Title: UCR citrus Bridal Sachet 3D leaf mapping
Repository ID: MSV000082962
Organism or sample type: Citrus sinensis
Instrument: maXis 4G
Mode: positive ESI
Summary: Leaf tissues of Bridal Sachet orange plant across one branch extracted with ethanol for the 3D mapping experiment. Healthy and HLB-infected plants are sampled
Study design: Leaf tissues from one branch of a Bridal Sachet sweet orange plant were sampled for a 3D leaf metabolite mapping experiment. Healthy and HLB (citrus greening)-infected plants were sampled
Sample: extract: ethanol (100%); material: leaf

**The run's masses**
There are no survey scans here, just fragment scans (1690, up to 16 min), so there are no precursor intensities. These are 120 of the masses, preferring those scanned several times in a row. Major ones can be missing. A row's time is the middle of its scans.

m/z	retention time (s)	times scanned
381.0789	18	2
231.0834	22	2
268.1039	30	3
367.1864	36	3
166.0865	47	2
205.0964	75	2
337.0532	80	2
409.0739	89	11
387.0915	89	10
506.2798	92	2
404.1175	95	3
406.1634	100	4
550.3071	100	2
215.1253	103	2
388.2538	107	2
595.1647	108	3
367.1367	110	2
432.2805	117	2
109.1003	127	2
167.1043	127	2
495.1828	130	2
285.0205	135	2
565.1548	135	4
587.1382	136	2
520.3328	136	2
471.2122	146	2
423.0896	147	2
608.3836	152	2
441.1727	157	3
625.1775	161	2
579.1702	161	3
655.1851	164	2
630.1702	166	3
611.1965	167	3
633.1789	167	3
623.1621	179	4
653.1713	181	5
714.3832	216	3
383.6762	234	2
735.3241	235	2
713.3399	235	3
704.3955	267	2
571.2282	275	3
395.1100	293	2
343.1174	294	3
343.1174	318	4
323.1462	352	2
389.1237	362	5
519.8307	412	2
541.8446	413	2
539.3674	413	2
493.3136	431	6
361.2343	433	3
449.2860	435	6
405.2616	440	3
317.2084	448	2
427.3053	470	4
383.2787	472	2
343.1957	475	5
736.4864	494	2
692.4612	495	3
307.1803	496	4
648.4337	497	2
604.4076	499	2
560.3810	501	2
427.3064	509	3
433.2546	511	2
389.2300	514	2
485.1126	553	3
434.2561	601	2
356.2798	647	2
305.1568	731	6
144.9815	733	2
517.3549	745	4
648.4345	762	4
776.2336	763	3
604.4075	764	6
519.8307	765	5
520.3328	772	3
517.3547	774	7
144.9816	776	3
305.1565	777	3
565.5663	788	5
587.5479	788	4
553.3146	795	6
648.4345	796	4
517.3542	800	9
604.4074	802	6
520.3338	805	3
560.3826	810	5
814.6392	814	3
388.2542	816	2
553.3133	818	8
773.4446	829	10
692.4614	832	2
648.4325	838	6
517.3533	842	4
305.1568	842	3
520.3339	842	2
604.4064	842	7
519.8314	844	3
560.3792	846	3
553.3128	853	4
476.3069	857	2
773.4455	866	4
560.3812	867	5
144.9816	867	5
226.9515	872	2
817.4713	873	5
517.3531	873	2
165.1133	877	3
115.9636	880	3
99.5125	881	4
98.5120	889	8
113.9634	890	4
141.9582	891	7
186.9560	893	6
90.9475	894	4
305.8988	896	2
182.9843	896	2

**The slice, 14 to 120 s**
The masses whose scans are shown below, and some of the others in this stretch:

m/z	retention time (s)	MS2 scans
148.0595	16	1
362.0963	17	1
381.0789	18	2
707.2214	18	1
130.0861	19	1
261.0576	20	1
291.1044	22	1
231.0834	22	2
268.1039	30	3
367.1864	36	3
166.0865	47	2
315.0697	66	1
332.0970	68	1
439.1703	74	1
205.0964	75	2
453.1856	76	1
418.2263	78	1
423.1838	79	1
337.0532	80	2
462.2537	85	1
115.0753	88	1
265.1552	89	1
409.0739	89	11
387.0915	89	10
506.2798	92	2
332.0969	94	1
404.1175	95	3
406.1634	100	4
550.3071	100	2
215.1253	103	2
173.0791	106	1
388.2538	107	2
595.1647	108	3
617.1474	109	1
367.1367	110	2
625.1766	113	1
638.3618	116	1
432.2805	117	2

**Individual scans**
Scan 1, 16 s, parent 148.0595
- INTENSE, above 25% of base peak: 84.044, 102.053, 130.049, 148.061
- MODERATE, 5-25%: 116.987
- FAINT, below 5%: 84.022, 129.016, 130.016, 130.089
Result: [M+H]+ of C5H9NO4: glutamic acid, NC(CCC(=O)O)C(=O)O. Likely class: Carboxylic acids and derivatives.
Candidates for C5H9NO4 [M+H]+, with the chance of each: glutamic acid, NC(CCC(=O)O)C(=O)O 0.91 | not listed 0.09
Assigned peaks: 84.044: C4H6NO+ (loss of CH2O2 + H2O) | 102.053: C4H8NO2+ (loss of CH2O2) | 130.049: C5H8NO3+ (loss of H2O) | 148.061: C5H10NO4+ (precursor)

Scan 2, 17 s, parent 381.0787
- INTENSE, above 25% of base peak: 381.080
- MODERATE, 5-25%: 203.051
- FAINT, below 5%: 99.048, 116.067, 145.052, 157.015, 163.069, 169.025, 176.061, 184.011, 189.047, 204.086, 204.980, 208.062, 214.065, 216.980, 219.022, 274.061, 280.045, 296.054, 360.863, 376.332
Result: Best ion formula, uncertain: C12H22KO11+. This ion alone may not settle the call.

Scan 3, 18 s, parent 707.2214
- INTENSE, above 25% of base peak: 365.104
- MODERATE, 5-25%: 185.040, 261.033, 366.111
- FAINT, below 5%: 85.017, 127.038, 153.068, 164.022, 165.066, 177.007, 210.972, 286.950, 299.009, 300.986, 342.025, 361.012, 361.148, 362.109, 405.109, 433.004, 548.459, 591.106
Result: Best ion formula, uncertain: C24H44NaO22+.
Assigned peaks: 185.040: C6H10NaO5+

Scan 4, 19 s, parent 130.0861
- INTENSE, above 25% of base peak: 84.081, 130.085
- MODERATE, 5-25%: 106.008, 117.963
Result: C6H12NO2+; most likely C6H11NO2 as [M+H]+. No structure assigned.
Candidates for C6H11NO2 [M+H]+, with the chance of each: cycloleucine, NC1(C(=O)O)CCCC1 0.11 | not listed 0.89
Assigned peaks: 84.081: C5H10N+ (loss of CH2O2) | 130.085: C6H12NO2+ (precursor)

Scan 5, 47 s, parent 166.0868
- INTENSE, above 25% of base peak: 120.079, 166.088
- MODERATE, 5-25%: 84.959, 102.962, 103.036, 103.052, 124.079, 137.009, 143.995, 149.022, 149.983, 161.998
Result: Likely Phenylalanine, NC(Cc1ccccc1)C(=O)O (C9H11NO2, [M+H]+). This scan alone may not settle the call.
Candidates for C9H11NO2 [M+H]+, with the chance of each: Phenylalanine, NC(Cc1ccccc1)C(=O)O 0.76 | not listed 0.24
Assigned peaks: 120.079: C8H10N+ phenylalanine immonium

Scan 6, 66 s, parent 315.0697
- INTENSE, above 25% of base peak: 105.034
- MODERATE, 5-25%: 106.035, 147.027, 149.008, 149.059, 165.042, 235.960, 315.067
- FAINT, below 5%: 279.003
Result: Composition C13H15O9+; not identified further. This ion alone may not settle the call.
Assigned peaks: 105.034: C7H5O+ | 147.027: C5H7O5+ | 149.008: C4H5O6+ | 149.059: C9H9O2+ | 315.067: C13H15O9+ (precursor)

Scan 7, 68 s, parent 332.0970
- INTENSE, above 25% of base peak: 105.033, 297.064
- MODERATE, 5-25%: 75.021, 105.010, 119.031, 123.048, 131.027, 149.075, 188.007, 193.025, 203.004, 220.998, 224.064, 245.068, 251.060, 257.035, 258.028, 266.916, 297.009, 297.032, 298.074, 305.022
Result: C13H18NO9+; most likely C13H14O9 as [M+NH4]+. No structure assigned. This scan alone may not settle the call.
Candidates for C13H14O9 [M+NH4]+, with the chance of each: 2-benzoyloxy-3,4,5-trihydroxyhexanedioic acid, O=C(OC(C(=O)O)C(O)C(O)C(O)C(=O)O)c1ccccc1 0.45 | O=C(OC(C(O)C(=O)O)C(O)C(O)C(=O)O)c1ccccc1 (in silico) 0.04 | not listed 0.51
Assigned peaks: 105.033: C7H5O+

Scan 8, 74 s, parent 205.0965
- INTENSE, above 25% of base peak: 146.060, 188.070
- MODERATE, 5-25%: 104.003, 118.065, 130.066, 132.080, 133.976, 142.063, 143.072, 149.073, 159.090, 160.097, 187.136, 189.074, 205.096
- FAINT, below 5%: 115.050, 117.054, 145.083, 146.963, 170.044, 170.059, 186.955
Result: Level 3: C11H12N2O2 | [M+H]+ | Tryptophan or isomer | c1ccc2c(CC(N)C(=O)O)c[nH]c2c1 The spectrum does not separate it from O=C(O)CNCc1c[nH]c2ccccc12. (Organoheterocyclic compounds > Indoles and derivatives).
Assigned peaks: 115.050: C4H7N2O2+ (loss of C7H6) | 118.065: C8H8N+ (loss of C3H5NO2) | 130.066: C9H8N+ (loss of C2H5NO2) | 132.080: C9H10N+ (loss of C2H3NO2) | 146.060: C9H8NO+ (loss of C2H5NO) | 159.090: C10H11N2+ (loss of CH2O2) | 170.059: C11H8NO+ (loss of H2O + NH3) | 188.070: C11H10NO2+ (loss of NH3) | 205.096: C11H13N2O2+ (precursor)

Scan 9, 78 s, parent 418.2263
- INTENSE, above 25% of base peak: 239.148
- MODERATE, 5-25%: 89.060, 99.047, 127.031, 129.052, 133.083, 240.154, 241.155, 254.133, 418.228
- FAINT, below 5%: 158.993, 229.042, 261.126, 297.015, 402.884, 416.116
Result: C16H36NO11+; most likely C16H32O11 as [M+NH4]+. No structure assigned. Likely class: Organooxygen compounds. This scan alone may not settle the call.
Candidates for C16H32O11 [M+NH4]+, with the chance of each: OCCOCCOCCOCCOCCOC1OC(CO)C(O)C(O)C1O (in silico) 0.18 | not listed 0.82
Assigned peaks: 89.060: C4H9O2+ | 239.148: C10H23O6+ | 418.228: C16H36NO11+ (precursor)

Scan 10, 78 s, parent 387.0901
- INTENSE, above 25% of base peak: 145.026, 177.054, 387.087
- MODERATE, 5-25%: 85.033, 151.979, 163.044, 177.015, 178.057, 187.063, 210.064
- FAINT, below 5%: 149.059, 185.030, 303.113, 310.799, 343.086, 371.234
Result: C16H19O11+; most likely C16H18O11 as [M+H]+. No structure assigned. This scan alone may not settle the call.
Candidates for C16H18O11 [M+H]+, with the chance of each: O-Feruloylgalactaric acid, COc1cc(C=CC(=O)OC(C(=O)O)C(O)C(O)C(O)C(=O)O)ccc1O 0.26 | not listed 0.74
Assigned peaks: 145.026: C9H5O2+ | 177.054: C10H9O3+ | 387.087: C16H19O11+ (precursor)

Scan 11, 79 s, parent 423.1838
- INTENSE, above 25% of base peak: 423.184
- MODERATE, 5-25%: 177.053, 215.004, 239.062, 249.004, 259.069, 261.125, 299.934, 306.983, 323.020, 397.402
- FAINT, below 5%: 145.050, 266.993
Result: Appears at about the same time as scan 9, and the two masses fit one molecule, C16H32O11, as [M+NH4]+ there and [M+Na]+ here. The ion is then C16H32NaO11+.

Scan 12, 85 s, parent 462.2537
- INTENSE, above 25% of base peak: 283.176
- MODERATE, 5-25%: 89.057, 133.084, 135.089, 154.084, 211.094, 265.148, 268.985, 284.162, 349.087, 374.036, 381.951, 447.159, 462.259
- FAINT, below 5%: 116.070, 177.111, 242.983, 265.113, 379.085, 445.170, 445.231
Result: Composition C18H40NO12+; not identified further. Likely class: Organooxygen compounds. This scan alone may not settle the call.
Assigned peaks: 133.084: C6H13O3+ | 211.094: C11H15O4+

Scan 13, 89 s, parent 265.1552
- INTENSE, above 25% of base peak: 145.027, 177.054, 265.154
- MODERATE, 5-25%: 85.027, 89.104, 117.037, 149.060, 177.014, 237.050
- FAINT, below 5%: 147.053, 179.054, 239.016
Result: [M+H]+ of C14H20N2O3: Feruloylputrescine, COc1cc(C=CC(=O)NCCCCN)ccc1O. Likely class: Cinnamic acids and derivatives.
Candidates for C14H20N2O3 [M+H]+, with the chance of each: Feruloylputrescine, COc1cc(C=CC(=O)NCCCCN)ccc1O 0.95 | not listed 0.05
Assigned peaks: 85.027: C4H5O2+ | 145.027: C9H5O2+ | 149.060: C9H9O2+ (piece *C=Cc1ccc(O)c(OC)c1) | 177.054: C10H9O3+ feruloyl acylium | 265.154: C14H21N2O3+ (precursor)

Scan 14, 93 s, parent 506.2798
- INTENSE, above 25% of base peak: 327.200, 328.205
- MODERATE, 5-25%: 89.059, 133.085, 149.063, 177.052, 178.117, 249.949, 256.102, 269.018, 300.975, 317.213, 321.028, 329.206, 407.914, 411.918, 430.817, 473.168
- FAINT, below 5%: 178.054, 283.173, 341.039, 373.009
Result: C20H44NO13+; most likely C20H40O13 as [M+NH4]+. No structure assigned. Likely class: Organooxygen compounds. This scan alone may not settle the call.
Candidates for C20H40O13 [M+NH4]+, with the chance of each: OCCOCCOCCOCCOCCOCCOCCOC1OC(CO)C(O)C(O)C1O (in silico) 0.16 | not listed 0.84
Assigned peaks: 89.059: C4H9O2+ | 133.085: C6H13O3+ | 256.102: C8H18NO8+ | 283.173: C12H27O7+ | 327.200: C14H31O8+

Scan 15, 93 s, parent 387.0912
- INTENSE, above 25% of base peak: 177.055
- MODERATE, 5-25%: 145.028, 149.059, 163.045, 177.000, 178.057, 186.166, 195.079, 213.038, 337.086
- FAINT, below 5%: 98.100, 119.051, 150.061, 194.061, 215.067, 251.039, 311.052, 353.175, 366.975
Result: C16H19O11+; most likely C16H18O11 as [M+H]+. No structure assigned. This scan alone may not settle the call.
Candidates for C16H18O11 [M+H]+, with the chance of each: O-Feruloylgalactaric acid, COc1cc(C=CC(=O)OC(C(=O)O)C(O)C(O)C(O)C(=O)O)ccc1O 0.26 | not listed 0.74
Assigned peaks: 145.028: C9H5O2+ | 149.059: C9H9O2+ | 177.055: C10H9O3+ | 195.079: C14H11O+ | 213.038: C9H9O6+ | 251.039: C8H11O9+

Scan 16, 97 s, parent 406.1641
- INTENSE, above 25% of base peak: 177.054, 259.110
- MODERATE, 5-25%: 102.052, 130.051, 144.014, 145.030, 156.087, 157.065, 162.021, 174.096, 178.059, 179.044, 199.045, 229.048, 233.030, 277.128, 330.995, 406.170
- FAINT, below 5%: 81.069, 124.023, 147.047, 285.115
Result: Best ion formula, uncertain: C24H24NO5+. This scan alone may not settle the call.
Assigned peaks: 81.069: C6H9+ | 124.023: C2H6NO5+ | 157.065: C11H9O+ | 177.054: C10H9O3+ | 229.048: C13H9O4+ | 259.110: C19H15O+

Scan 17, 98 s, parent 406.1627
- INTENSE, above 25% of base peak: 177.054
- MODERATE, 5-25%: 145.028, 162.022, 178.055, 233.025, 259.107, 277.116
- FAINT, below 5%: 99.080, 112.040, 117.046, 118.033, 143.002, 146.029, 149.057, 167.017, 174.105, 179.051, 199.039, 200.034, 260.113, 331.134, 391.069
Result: Best ion formula, uncertain: C24H24NO5+. This scan alone may not settle the call.
Assigned peaks: 145.028: C9H5O2+ | 177.054: C10H9O3+ | 199.039: C12H7O3+

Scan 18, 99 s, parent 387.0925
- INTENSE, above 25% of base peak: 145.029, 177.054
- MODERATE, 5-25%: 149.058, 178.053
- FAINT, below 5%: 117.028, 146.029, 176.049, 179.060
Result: C16H19O11+; most likely C16H18O11 as [M+H]+. No structure assigned. This scan alone may not settle the call.
Candidates for C16H18O11 [M+H]+, with the chance of each: O-Feruloylgalactaric acid, COc1cc(C=CC(=O)OC(C(=O)O)C(O)C(O)C(O)C(=O)O)ccc1O 0.26 | not listed 0.74
Assigned peaks: 145.029: C9H5O2+ | 149.058: C9H9O2+ | 177.054: C10H9O3+

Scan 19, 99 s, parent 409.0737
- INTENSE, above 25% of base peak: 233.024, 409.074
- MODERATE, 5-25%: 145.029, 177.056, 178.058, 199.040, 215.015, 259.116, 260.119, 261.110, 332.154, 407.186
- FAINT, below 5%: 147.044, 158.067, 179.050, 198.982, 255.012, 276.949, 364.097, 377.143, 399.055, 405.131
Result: This mass peaks at the same time as that of scan 10, and together they fit one molecule, C16H18O11, as [M+H]+ there and [M+Na]+ here. The ion is then C16H18NaO11+.
Candidates for C16H18O11 [M+Na]+, with the chance of each: O-Feruloylgalactaric acid, COc1cc(C=CC(=O)OC(C(=O)O)C(O)C(O)C(O)C(=O)O)ccc1O 0.20 | not listed 0.80
Assigned peaks: 145.029: C9H5O2+ | 147.044: C9H7O2+ | 179.050: C13H7O+ | 199.040: C12H7O3+ | 215.015: C6H8NaO7+ | 409.074: C16H18NaO11+ (precursor)

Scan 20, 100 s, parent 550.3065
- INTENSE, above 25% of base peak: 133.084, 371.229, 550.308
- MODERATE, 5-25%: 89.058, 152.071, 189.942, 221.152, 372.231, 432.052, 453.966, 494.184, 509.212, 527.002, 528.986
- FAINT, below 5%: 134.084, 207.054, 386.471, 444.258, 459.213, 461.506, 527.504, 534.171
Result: Composition C22H48NO14+; not identified further. Likely class: Organooxygen compounds. This scan alone may not settle the call.
Assigned peaks: 89.058: C4H9O2+ | 133.084: C6H13O3+ | 152.071: C8H10NO2+ | 221.152: C14H21O2+ | 550.308: C22H48NO14+ (precursor)

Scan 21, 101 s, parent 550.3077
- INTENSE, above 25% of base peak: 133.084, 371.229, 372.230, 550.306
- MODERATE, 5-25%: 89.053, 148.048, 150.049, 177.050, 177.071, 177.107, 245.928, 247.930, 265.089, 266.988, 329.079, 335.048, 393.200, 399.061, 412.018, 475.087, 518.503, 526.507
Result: Composition C22H48NO14+; not identified further. Likely class: Organooxygen compounds. This scan alone may not settle the call.
Assigned peaks: 133.084: C6H13O3+ | 265.089: C10H17O8+ | 550.306: C22H48NO14+ (precursor)

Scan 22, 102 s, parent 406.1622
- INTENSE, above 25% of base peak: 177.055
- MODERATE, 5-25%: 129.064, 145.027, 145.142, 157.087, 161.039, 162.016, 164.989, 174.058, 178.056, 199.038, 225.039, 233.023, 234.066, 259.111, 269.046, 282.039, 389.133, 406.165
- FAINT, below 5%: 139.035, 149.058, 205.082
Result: Best ion formula, uncertain: C24H24NO5+. This scan alone may not settle the call.
Assigned peaks: 145.027: C9H5O2+ | 149.058: C9H9O2+ | 157.087: C8H13O3+ | 177.055: C10H9O3+ | 199.038: C12H7O3+ | 259.111: C19H15O+ | 269.046: C15H9O5+ | 282.039: C15H8NO5+ | 389.133: C24H21O5+ (loss of NH3) | 406.165: C24H24NO5+ (precursor)

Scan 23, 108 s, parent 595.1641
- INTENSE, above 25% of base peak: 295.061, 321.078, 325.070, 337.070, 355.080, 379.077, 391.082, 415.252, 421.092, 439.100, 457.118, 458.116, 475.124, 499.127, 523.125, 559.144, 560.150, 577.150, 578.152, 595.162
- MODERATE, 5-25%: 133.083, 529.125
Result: Composition C27H31O15+; not identified further.
Assigned peaks: 295.061: C17H11O5+ | 321.078: C12H17O10+ | 325.070: C18H13O6+ | 337.070: C19H13O6+ | 355.080: C19H15O7+ | 391.082: C15H19O12+ | 421.092: C16H21O13+ | 457.118: C16H25O15+ | 475.124: C23H23O11+ | 523.125: C27H23O11+ | 559.144: C27H27O13+ (loss of 2 H2O) | 577.150: C27H29O14+ (loss of H2O) | 595.162: C27H31O15+ (precursor)

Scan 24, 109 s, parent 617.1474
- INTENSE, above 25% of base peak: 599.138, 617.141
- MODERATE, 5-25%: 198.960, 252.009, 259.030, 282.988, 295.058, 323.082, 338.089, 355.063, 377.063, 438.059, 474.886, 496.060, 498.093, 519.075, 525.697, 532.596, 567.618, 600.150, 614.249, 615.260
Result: Best ion formula, uncertain: C27H30NaO15+.
Candidates for C27H30O15 [M+Na]+, with the chance of each: Vicenin 2, O=c1cc(-c2ccc(O)cc2)oc2c(C3OC(CO)C(O)C(O)C3O)c(O)c(C3OC(CO)C(O)C(O)C3O)c(O)c12 0.26 | O=C(C=Cc1ccc(O)cc1)C1=C(O)C2=C(OC3C2OC(CO)C(O)C3O)C(O)(C2OC(CO)C(O)C(O)C2O)C1=O 0.08 | not listed 0.66
Assigned peaks: 259.030: C6H11O11+ | 377.063: C19H14NaO7+ | 599.138: C27H28NaO14+ (loss of H2O) | 617.141: C27H30NaO15+ (precursor)

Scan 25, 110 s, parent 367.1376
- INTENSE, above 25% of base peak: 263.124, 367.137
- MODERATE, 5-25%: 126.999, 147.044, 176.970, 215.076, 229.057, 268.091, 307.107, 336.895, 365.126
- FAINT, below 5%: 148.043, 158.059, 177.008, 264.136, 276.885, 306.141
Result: C16H24NaO8+; most likely C16H24O8 as [M+Na]+. No structure assigned. This scan alone may not settle the call.
Assigned peaks: 126.999: C3H4NaO4+ | 147.044: C9H7O2+ | 215.076: C6H15O8+ | 263.124: C13H20NaO4+ | 367.137: C16H24NaO8+ (precursor)

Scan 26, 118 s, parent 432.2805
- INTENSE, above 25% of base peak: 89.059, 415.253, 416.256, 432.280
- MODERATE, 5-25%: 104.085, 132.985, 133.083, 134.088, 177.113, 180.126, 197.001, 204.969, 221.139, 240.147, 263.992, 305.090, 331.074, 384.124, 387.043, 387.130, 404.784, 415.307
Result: Likely Nonaethylene glycol, OCCOCCOCCOCCOCCOCCOCCOCCOCCO (C18H38O10, [M+NH4]+). This scan alone may not settle the call.
Candidates for C18H38O10 [M+NH4]+, with the chance of each: Nonaethylene glycol, OCCOCCOCCOCCOCCOCCOCCOCCOCCO 0.81 | not listed 0.19
Assigned peaks: 89.059: C4H9O2+ (piece *CCOCCO) | 221.139: C10H21O5+ (piece *CCOCCOCCOCCOCCO) | 415.253: C18H39O10+ (loss of NH3) | 432.280: C18H42NO10+ (precursor)

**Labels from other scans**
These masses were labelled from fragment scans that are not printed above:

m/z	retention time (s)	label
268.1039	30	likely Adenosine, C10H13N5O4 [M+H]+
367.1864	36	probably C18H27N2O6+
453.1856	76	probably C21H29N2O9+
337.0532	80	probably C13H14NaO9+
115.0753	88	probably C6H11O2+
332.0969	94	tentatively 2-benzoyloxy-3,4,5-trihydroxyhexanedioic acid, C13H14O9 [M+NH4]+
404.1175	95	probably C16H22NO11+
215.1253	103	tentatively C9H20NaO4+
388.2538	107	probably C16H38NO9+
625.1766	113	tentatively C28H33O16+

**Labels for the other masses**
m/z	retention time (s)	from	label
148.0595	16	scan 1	glutamic acid, C5H9NO4 [M+H]+
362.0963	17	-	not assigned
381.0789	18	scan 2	tentatively C12H22KO11+
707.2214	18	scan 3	tentatively C24H44NaO22+
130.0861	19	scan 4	probably C6H11NO2 [M+H]+
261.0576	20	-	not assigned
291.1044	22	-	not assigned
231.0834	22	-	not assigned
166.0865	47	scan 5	likely Phenylalanine, C9H11NO2 [M+H]+
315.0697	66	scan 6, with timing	probably [M+H]+ of the molecule that gives 332.0970 (C13H14O9)
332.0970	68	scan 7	probably C13H14O9 [M+NH4]+
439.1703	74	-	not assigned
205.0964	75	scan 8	tentatively Tryptophan or an isomer, C11H12N2O2 [M+H]+
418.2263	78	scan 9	probably C16H32O11 [M+NH4]+
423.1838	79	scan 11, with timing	probably [M+Na]+ of the molecule that gives 418.2263 (C16H32O11)
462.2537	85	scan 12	probably C18H40NO12+
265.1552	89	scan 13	Feruloylputrescine, C14H20N2O3 [M+H]+
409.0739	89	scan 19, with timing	probably [M+Na]+ of the molecule that gives 387.0915 (C16H18O11)
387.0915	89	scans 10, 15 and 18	probably C16H18O11 [M+H]+
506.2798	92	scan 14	probably C20H40O13 [M+NH4]+
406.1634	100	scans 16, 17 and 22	tentatively C24H24NO5+
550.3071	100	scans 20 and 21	probably C22H48NO14+
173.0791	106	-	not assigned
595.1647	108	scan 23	C27H31O15+
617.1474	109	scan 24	tentatively C27H30NaO15+
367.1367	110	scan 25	probably C16H24O8 [M+Na]+
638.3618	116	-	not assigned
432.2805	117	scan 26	likely Nonaethylene glycol, C18H38O10 [M+NH4]+, usually a lab contaminant

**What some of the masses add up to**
- At 68 s, 2 masses probably come from one molecule, C13H14O9: 332.0970 [M+NH4]+ and 315.0697 [M+H]+.
- At 78 s, 2 masses probably come from one molecule, C16H32O11: 418.2263 [M+NH4]+ and 423.1838 [M+Na]+.
- At 89 s, 2 masses probably come from one molecule, C16H18O11: 387.0915 [M+H]+ and 409.0739 [M+Na]+.